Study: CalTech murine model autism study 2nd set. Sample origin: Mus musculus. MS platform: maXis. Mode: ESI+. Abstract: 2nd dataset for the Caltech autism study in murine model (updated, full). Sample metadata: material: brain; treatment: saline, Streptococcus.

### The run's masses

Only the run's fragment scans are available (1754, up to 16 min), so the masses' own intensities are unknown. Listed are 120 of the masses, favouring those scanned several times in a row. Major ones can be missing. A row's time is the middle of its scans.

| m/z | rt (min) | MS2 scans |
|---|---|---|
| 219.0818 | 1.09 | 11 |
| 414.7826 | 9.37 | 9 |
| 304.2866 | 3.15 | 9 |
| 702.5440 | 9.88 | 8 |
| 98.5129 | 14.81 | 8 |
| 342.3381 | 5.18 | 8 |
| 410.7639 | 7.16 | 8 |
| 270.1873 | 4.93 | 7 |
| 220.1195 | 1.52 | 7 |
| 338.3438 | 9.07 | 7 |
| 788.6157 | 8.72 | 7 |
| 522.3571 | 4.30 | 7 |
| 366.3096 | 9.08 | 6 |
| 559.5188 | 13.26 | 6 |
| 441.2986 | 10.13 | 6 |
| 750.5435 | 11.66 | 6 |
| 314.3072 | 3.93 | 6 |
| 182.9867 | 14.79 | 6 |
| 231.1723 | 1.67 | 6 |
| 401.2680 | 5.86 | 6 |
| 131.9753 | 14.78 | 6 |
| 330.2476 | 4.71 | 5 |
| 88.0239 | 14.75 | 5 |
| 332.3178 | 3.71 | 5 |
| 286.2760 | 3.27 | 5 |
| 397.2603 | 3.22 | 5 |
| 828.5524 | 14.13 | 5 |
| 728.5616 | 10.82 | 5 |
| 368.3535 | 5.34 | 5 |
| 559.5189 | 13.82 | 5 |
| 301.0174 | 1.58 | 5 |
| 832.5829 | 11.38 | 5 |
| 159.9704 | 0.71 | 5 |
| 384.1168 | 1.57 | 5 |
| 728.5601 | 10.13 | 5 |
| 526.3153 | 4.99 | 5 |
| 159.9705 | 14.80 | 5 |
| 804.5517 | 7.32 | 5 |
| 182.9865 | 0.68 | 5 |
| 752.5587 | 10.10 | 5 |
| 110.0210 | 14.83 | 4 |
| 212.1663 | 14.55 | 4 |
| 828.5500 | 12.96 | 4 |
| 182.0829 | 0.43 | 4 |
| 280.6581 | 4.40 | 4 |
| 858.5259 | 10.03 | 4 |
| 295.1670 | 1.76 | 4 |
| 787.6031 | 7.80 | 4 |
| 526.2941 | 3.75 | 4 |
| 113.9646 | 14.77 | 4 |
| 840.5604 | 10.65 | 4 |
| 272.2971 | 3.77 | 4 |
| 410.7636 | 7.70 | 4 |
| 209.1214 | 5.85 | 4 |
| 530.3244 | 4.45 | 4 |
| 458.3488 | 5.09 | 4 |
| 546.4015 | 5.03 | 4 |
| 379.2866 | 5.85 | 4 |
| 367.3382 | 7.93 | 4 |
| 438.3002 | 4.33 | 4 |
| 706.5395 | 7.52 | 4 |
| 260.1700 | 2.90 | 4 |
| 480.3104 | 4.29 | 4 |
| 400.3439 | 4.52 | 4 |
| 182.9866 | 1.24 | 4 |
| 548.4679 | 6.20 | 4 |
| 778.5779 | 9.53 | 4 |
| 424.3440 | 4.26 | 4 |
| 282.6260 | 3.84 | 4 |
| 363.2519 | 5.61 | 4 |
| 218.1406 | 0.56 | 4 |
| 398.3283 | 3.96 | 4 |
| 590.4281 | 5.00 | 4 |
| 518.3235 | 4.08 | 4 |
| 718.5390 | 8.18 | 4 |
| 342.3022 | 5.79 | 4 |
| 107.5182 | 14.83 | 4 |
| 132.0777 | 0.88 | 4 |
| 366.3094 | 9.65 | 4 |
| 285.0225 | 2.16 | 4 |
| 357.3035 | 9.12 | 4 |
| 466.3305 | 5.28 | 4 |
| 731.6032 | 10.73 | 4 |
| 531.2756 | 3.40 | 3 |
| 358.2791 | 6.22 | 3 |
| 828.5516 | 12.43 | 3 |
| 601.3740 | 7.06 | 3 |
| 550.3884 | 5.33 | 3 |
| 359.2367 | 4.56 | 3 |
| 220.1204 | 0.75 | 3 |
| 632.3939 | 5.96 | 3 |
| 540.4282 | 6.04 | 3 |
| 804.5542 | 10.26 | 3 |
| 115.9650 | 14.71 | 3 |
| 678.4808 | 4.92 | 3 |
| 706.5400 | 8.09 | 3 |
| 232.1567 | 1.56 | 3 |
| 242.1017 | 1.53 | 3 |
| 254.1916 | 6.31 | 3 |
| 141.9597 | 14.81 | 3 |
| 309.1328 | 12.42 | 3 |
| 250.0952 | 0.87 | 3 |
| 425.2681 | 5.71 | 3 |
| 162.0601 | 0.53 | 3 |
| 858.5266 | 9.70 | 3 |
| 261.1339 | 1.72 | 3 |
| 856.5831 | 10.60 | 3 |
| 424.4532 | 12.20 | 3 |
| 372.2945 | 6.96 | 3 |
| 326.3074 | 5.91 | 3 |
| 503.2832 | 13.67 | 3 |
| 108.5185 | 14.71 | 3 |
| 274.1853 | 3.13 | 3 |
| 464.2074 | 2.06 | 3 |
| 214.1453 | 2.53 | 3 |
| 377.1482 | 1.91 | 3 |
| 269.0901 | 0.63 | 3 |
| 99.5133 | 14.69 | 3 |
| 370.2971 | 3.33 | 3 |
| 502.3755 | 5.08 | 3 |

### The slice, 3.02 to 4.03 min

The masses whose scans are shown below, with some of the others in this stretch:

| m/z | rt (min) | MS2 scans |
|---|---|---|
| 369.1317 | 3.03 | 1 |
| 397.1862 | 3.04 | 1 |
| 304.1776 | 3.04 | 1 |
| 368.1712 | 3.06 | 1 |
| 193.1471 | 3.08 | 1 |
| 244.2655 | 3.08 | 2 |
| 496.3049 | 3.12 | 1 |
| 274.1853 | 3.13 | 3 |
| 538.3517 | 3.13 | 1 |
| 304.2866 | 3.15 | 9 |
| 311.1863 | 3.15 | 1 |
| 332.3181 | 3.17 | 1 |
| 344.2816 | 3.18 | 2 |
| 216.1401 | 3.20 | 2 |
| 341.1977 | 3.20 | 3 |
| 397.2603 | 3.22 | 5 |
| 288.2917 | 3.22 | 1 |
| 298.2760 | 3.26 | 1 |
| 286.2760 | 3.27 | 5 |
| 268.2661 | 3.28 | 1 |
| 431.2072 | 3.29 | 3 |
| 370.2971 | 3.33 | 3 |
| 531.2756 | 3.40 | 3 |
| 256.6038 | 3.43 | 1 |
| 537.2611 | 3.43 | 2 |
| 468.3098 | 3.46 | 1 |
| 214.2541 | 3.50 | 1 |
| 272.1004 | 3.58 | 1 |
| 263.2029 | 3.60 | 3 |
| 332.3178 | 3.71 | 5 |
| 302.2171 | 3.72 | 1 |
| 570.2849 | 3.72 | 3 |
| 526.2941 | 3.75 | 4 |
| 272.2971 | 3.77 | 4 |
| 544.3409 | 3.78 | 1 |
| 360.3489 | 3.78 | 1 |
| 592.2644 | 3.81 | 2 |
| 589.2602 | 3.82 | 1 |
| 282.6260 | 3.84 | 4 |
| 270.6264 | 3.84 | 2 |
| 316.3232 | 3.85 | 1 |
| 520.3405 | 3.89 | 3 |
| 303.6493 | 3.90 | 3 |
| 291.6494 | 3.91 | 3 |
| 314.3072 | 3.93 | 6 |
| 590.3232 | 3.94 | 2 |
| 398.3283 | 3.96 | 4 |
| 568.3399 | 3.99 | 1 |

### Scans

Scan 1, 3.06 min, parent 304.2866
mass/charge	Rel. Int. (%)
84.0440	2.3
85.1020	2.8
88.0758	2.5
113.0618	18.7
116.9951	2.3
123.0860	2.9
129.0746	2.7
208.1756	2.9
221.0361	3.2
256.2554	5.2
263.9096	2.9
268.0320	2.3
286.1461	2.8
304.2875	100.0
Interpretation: Tentative composition C17H38NO3+. This scan alone may not settle the call.

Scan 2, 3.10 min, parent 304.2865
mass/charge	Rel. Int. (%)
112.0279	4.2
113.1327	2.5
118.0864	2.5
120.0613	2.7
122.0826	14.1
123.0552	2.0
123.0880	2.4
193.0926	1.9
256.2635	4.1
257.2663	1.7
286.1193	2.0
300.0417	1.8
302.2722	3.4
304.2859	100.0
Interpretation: Tentative composition C17H38NO3+. This scan alone may not settle the call.

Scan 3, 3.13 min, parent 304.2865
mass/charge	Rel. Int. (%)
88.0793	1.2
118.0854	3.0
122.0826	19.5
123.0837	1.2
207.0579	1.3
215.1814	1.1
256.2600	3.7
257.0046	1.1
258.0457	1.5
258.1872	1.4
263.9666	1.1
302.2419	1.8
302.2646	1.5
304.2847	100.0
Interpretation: Tentative composition C17H38NO3+. Estimated probability 0.53.
Peaks: 118.0854 C5H12NO2+ loss of C12H26O | 122.0826 C4H12NO3+ loss of C13H26 | 304.2847 precursor

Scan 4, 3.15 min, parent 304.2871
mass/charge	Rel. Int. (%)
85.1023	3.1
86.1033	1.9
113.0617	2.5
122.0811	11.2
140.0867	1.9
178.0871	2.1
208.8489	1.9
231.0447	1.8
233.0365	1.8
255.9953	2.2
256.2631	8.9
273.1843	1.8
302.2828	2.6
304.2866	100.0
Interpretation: Tentative composition C17H38NO3+.

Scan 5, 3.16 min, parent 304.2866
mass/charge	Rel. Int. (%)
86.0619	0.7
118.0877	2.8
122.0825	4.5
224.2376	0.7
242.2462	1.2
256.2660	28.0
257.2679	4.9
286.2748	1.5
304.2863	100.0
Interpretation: [M+H]+ of C17H37NO3; a weak lead is N,N-bis(2-hydroxyethyl)tridecan-1-amine oxide, CCCCCCCCCCCCC[N+]([O-])(CCO)CCO or something close to it. Estimated probability 0.52. Class: Organonitrogen compounds.
Peaks: 118.0877 C5H12NO2+ loss of C12H26O | 122.0825 C4H12NO3+ loss of C13H26 | 256.2660 C16H34NO+ loss of CH4O2 | 286.2748 C17H36NO2+ loss of H2O | 304.2863 precursor
Structure candidates for C17H37NO3 [M+H]+, most likely first: N,N-bis(2-hydroxyethyl)tridecan-1-amine oxide, CCCCCCCCCCCCC[N+]([O-])(CCO)CCO 0.40 | something else 0.60

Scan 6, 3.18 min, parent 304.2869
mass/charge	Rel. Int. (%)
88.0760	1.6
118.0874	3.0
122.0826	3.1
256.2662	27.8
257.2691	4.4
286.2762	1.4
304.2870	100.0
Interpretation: [M+H]+ of C17H37NO3; a weak lead is N,N-bis(2-hydroxyethyl)tridecan-1-amine oxide, CCCCCCCCCCCCC[N+]([O-])(CCO)CCO or something close to it. Estimated probability 0.52. Class: Organonitrogen compounds.
Peaks: 88.0760 C4H10NO+ | 118.0874 C5H12NO2+ loss of C12H26O | 122.0826 C4H12NO3+ loss of C13H26 | 256.2662 C16H34NO+ loss of CH4O2 | 286.2762 C17H36NO2+ loss of H2O | 304.2870 precursor
Structure candidates for C17H37NO3 [M+H]+, most likely first: N,N-bis(2-hydroxyethyl)tridecan-1-amine oxide, CCCCCCCCCCCCC[N+]([O-])(CCO)CCO 0.40 | something else 0.60

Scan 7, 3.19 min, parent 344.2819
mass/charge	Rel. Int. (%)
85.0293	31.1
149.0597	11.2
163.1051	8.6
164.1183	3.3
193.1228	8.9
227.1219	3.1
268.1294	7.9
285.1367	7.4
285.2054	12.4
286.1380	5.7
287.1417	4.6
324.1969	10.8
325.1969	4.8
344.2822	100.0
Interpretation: Tentative composition C19H38NO4+.

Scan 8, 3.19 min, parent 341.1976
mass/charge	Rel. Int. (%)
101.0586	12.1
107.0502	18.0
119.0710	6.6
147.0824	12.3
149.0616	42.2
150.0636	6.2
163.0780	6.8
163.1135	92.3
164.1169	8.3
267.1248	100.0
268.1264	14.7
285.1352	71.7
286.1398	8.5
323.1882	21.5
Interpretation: C18H29O6+; most likely C18H28O6 as [M+H]+. No structure assigned. Estimated probability 0.99.
Peaks: 101.0586 C5H9O2+ | 107.0502 C7H7O+ | 119.0710 C5H11O3+ | 147.0824 C10H11O+ loss of C8H18O5 | 149.0616 C9H9O2+ loss of C9H20O4 | 163.0780 C10H11O2+ loss of C8H18O4 | 163.1135 C11H15O+ loss of C7H14O5 | 267.1248 C14H19O5+ loss of C4H10O | 285.1352 C14H21O6+ loss of C4H8 | 323.1882 C18H27O5+ loss of H2O
Structure candidates for C18H28O6 [M+H]+, most likely first: CC(C)(C)c1cc(CCC(=O)OCC(CO)(CO)CO)ccc1O (in silico) 0.21 | something else 0.79

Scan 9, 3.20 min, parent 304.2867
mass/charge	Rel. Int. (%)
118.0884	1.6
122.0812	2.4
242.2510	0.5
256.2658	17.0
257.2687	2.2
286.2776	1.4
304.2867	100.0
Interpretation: [M+H]+ of C17H37NO3; a weak lead is N,N-bis(2-hydroxyethyl)tridecan-1-amine oxide, CCCCCCCCCCCCC[N+]([O-])(CCO)CCO or something close to it. Estimated probability 0.52. Class: Organonitrogen compounds.
Peaks: 118.0884 C5H12NO2+ loss of C12H26O | 122.0812 C4H12NO3+ loss of C13H26 | 256.2658 C16H34NO+ loss of CH4O2 | 286.2776 C17H36NO2+ loss of H2O | 304.2867 precursor
Structure candidates for C17H37NO3 [M+H]+, most likely first: N,N-bis(2-hydroxyethyl)tridecan-1-amine oxide, CCCCCCCCCCCCC[N+]([O-])(CCO)CCO 0.40 | something else 0.60

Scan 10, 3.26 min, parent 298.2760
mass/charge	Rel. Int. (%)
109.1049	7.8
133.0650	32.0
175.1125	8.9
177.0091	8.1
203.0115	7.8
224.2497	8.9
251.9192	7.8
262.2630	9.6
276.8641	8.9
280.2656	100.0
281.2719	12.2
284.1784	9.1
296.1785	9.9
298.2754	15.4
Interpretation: The ion is C18H36NO2+. Estimated probability 0.97.
Peaks: 280.2656 C18H34NO+ loss of H2O | 298.2754 precursor

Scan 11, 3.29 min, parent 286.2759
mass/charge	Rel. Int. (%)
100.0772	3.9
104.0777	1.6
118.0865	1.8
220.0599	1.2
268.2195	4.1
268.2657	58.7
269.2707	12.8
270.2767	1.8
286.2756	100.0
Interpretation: The ion is C17H36NO2+. Estimated probability 1.00.
Peaks: 100.0772 C5H10NO+ loss of C12H26O | 268.2657 C17H34NO+ loss of H2O | 286.2756 precursor

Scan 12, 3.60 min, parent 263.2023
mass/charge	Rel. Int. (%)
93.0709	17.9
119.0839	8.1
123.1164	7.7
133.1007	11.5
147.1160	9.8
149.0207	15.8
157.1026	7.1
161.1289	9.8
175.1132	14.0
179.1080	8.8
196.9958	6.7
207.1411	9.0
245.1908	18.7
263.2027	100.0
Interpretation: The ion is C17H27O2+. Estimated probability 0.98.
Peaks: 93.0709 C7H9+ loss of C10H18O2 | 123.1164 C9H15+ loss of C8H12O2 | 133.1007 C10H13+ loss of C7H14O2 | 147.1160 C11H15+ loss of C6H12O2 | 175.1132 C12H15O+ loss of C5H12O | 179.1080 C11H15O2+ loss of C6H12 | 207.1411 C13H19O2+ loss of C4H8 | 245.1908 C17H25O+ loss of H2O | 263.2027 precursor

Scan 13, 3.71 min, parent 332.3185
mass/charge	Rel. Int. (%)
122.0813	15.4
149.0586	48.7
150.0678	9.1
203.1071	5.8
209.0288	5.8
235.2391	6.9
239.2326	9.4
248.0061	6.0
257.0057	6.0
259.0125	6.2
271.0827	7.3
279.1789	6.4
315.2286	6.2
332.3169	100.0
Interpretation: Tentative composition C19H42NO3+. This scan alone may not settle the call.

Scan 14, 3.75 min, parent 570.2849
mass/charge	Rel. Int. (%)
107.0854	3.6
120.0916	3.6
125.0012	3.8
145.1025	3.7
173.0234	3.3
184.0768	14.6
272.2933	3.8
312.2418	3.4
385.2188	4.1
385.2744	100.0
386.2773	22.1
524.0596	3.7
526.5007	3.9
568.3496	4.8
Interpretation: Tentative composition C28H45NO9P+.

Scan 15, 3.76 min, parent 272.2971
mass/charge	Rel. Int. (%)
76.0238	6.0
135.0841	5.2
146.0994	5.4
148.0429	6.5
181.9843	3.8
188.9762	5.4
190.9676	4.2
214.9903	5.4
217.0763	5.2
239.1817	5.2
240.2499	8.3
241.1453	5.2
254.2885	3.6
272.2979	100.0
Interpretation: Tentative composition C17H38NO+. This scan alone may not settle the call.

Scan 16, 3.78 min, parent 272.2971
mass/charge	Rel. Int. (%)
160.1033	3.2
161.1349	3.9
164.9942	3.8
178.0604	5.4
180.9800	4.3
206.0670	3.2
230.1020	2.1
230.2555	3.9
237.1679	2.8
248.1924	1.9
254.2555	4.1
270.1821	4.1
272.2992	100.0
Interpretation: Tentative composition C17H38NO+. This scan alone may not settle the call.

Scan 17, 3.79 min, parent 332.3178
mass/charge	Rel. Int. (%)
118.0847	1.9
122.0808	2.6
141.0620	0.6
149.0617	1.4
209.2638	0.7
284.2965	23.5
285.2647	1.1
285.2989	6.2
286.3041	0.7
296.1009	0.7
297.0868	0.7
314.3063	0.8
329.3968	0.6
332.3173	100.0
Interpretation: The ion is C19H42NO3+. This scan alone may not settle the call. Estimated probability 0.92.
Peaks: 122.0808 C4H12NO3+ | 284.2965 C18H38NO+ loss of CH4O2 | 332.3173 precursor

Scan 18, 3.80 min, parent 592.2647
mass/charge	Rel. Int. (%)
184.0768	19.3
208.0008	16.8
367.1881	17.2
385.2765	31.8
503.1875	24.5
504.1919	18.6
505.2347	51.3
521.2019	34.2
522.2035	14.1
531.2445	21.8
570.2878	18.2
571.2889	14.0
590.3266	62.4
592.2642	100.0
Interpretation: The ion is C28H44NNaO9P+. Estimated probability 0.93. Class: Glycerophospholipids. This ion alone may not settle the call.
Peaks: 184.0768 C12H10NO+ | 503.1875 C24H33NaO8P+ loss of C4H11NO | 592.2642 precursor

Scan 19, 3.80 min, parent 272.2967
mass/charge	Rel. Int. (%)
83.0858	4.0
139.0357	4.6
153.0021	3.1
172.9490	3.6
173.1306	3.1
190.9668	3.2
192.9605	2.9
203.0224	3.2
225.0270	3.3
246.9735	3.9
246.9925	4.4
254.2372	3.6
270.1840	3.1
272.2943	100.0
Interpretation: Tentative composition C17H38NO+. This scan alone may not settle the call.

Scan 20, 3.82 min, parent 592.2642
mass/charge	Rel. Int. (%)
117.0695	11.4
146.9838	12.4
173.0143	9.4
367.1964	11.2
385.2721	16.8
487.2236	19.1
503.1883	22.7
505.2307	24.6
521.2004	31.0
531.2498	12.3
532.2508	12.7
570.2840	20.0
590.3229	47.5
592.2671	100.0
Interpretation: Tentative composition C28H44NNaO9P+. Estimated probability 0.86. Class: Glycerophospholipids. This ion alone may not settle the call.
Peaks: 503.1883 C24H33NaO8P+ loss of C4H11NO | 521.2004 C24H35NaO9P+ loss of C4H9N | 531.2498 C27H41NaO7P+ loss of CH3NO2 | 592.2671 precursor

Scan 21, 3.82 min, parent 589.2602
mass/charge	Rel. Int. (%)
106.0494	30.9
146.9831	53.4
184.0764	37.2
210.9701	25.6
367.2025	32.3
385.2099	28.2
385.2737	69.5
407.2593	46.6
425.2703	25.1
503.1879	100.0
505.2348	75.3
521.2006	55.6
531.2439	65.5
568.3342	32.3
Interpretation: Precursor loses C5H8 to 521.2006. By mass alone: 106.0494 C3H8NO3+.

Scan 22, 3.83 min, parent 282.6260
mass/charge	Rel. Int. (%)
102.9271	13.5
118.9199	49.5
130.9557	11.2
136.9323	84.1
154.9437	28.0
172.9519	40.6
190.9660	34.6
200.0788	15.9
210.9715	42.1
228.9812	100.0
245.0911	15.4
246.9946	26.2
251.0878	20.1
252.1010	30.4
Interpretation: Reads as inorganic or metal-containing ion. This scan alone may not settle the call. Estimated probability 0.68.

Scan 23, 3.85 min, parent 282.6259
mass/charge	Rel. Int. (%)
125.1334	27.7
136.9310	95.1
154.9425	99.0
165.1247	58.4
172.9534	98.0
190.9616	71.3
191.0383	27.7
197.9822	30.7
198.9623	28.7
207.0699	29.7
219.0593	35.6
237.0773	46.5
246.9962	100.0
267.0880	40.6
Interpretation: Reads as inorganic or metal-containing ion. This scan alone may not settle the call. Estimated probability 0.70.

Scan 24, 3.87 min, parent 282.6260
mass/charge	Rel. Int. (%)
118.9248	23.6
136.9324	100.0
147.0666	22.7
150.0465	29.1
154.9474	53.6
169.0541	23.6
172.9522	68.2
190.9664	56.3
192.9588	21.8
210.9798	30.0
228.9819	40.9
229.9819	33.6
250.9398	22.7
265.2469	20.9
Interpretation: Reads as inorganic or metal-containing ion. This scan alone may not settle the call. Estimated probability 0.64.

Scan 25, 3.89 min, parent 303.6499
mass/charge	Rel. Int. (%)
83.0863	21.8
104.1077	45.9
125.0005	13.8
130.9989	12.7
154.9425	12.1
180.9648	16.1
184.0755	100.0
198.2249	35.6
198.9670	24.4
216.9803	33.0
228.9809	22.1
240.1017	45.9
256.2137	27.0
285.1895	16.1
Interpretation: By mass alone: 83.0863 C6H11+.

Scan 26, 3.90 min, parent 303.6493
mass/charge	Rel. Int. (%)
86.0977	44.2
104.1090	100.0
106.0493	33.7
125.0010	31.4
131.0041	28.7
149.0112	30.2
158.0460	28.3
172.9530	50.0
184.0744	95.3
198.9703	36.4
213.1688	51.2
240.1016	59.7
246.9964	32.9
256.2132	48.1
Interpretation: By mass alone: 86.0977 C5H12N+.

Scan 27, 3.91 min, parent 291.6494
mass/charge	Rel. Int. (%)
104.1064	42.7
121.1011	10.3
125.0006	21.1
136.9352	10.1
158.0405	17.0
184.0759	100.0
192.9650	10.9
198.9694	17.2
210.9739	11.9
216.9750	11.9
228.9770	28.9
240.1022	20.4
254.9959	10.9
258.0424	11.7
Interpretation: No annotation.

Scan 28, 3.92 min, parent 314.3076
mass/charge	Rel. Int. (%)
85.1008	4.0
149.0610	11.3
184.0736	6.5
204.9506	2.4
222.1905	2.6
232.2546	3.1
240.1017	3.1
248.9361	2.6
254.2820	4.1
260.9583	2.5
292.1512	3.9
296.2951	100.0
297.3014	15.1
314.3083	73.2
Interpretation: C19H40NO2+; most likely C19H39NO2 as [M+H]+. No structure assigned. Estimated probability 0.73.
Peaks: 85.1008 C6H13+ | 296.2951 C19H38NO+ loss of H2O | 314.3083 precursor

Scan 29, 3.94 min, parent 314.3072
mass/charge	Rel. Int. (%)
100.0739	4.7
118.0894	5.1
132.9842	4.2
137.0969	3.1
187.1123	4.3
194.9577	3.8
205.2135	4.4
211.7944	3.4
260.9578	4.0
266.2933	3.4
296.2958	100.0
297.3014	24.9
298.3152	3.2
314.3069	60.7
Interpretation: C19H40NO2+; most likely C19H39NO2 as [M+H]+. No structure assigned. This scan alone may not settle the call. Estimated probability 0.72.
Peaks: 296.2958 C19H38NO+ loss of H2O | 314.3069 precursor
Structure candidates for C19H39NO2 [M+H]+, most likely first: 12-hydroxy-N-methyloctadecanamide, CCCCCCC(O)CCCCCCCCCCC(=O)NC 0.06 | 3-hydroxy-N-methyloctadecanamide, CCCCCCCCCCCCCCCC(O)CC(=O)NC 0.04 | something else 0.90

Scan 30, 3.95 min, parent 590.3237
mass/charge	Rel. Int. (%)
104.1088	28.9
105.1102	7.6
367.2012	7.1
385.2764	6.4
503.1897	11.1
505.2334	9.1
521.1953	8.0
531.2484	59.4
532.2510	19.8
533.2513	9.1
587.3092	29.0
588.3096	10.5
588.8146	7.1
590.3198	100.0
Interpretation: Tentatively the lipid LPC 22:6 (C30H50NO7P, [M+Na]+). Estimated probability 0.51.
Peaks: 104.1088 C5H14NO+ | 367.2012 C18H33NaO4P+ | 505.2334 C25H39NaO7P+ loss of C5H11N | 531.2484 C27H41NaO7P+ loss of C3H9N | 590.3198 precursor

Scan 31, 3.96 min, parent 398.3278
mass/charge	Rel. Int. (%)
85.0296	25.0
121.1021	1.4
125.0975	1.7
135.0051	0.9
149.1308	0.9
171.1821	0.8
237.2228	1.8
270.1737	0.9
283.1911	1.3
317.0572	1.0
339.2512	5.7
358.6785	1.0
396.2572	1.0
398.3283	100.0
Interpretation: The ion is C23H44NO4+. Estimated probability 0.97. Class: Fatty Acyls.
Peaks: 85.0296 C4H5O2+ | 121.1021 C9H13+ | 125.0975 C8H13O+ | 237.2228 C16H29O+ loss of C7H15NO3 | 283.1911 C16H27O4+ loss of C7H17N | 398.3283 precursor

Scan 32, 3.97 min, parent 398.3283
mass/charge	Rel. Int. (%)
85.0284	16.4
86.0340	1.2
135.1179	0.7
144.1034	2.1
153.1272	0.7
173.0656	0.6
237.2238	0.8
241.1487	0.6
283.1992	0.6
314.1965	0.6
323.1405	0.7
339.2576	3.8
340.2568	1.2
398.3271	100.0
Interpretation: [M+H]+ of CAR 16:1, C23H43NO4 (rule-based lipid annotation).
Peaks: 85.0284 C4H5O2+ | 135.1179 C10H15+ | 144.1034 C7H14NO2+ | 153.1272 C10H17O+ | 237.2238 C16H29O+ loss of C7H15NO3 | 339.2576 C20H35O4+ loss of C3H9N | 398.3271 precursor

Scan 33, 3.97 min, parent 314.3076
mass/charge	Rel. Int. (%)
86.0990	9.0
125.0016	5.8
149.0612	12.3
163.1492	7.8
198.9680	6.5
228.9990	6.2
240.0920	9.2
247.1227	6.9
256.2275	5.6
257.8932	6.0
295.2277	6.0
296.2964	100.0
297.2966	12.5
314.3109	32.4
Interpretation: Tentative composition C19H40NO2+. Estimated probability 0.63.
Peaks: 163.1492 C12H19+ | 256.2275 C15H30NO2+ loss of C4H10 | 296.2964 C19H38NO+ loss of H2O | 314.3109 precursor

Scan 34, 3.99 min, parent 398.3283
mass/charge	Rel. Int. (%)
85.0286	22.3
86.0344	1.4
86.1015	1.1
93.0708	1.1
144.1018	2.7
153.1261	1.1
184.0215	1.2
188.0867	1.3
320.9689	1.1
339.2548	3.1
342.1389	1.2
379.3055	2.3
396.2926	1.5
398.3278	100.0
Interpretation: [M+H]+ of CAR 16:1, C23H43NO4 (rule-based lipid annotation).
Peaks: 85.0286 C4H5O2+ | 93.0708 C7H9+ | 144.1018 C7H14NO2+ | 339.2548 C20H35O4+ loss of C3H9N | 398.3278 precursor

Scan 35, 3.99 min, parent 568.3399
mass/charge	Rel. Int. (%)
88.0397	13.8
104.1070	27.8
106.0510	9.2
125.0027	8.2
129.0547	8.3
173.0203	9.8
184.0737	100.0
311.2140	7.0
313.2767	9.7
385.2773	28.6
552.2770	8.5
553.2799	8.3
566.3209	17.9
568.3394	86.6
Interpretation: Comes out with scan 30, and the two masses fit one molecule, C30H50NO7P, as [M+Na]+ there and [M+H]+ here. Fragments are those of a lysophosphatidylcholine. Mass fits LPC 22:6, C30H50NO7P, as [M+H]+.
Peaks: 88.0397 C3H6NO2+ | 104.1070 C5H14NO+ | 106.0510 C3H8NO3+ | 129.0547 C6H9O3+ | 173.0203 C3H10O6P+ | 184.0737 C5H15NO4P+ | 313.2767 C19H37O3+ | 568.3394 precursor

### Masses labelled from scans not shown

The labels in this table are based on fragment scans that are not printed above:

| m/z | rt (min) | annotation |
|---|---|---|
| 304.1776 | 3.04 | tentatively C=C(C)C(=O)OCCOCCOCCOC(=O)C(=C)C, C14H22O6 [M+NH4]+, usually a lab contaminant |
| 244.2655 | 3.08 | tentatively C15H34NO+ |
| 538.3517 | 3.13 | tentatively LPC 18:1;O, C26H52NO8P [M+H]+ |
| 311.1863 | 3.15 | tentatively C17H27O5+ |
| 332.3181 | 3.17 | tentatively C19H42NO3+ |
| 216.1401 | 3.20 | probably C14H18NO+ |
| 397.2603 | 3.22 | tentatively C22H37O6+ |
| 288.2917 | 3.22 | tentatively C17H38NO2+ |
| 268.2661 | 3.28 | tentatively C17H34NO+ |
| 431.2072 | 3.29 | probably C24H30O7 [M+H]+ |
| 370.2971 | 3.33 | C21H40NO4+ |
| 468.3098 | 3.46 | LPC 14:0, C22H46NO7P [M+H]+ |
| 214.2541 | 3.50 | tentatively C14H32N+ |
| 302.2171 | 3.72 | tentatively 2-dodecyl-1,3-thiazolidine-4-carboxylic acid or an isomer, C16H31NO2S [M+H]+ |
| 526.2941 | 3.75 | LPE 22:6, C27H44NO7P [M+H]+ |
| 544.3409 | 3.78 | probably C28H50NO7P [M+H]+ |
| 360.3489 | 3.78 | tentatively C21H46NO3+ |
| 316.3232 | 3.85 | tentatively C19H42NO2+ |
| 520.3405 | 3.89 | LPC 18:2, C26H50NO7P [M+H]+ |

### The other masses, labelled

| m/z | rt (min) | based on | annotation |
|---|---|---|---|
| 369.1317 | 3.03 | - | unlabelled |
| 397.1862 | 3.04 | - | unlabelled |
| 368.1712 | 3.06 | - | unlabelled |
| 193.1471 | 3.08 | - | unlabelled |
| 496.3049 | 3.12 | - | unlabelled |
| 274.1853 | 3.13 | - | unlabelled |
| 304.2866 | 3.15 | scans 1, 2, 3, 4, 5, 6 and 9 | tentatively N,N-bis(2-hydroxyethyl)tridecan-1-amine oxide or an isomer, C17H37NO3 [M+H]+, usually a lab contaminant |
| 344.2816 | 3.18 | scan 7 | tentatively C19H38NO4+ |
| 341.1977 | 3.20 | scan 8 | probably C18H28O6 [M+H]+ |
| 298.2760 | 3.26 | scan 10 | C18H36NO2+ |
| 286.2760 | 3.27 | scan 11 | C17H36NO2+ |
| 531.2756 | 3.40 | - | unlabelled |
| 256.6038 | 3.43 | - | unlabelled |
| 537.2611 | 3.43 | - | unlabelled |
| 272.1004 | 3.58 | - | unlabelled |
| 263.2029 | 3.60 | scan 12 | C17H27O2+ |
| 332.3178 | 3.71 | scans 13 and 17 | tentatively C19H42NO3+ |
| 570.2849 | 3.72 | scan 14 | tentatively C28H45NO9P+ |
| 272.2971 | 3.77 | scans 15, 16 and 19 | tentatively C17H38NO+ |
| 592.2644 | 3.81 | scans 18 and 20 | probably C28H44NNaO9P+ |
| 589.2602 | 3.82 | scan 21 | unlabelled |
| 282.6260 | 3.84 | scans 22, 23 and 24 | probably an inorganic or metal-containing ion |
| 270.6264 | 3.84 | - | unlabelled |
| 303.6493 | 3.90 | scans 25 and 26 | unlabelled |
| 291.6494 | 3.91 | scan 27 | unlabelled |
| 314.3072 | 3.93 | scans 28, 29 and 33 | probably C19H39NO2 [M+H]+ |
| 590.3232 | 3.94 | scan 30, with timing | probably [M+Na]+ of the molecule that gives 568.3399 (LPC 22:6) |
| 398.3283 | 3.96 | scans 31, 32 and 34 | CAR 16:1, C23H43NO4 [M+H]+ |
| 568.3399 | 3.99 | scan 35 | LPC 22:6, C30H50NO7P [M+H]+ |

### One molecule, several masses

- At 3.99 min, 2 masses probably come from one molecule, LPC 22:6 (C30H50NO7P): 568.3399 [M+H]+ and 590.3232 [M+Na]+.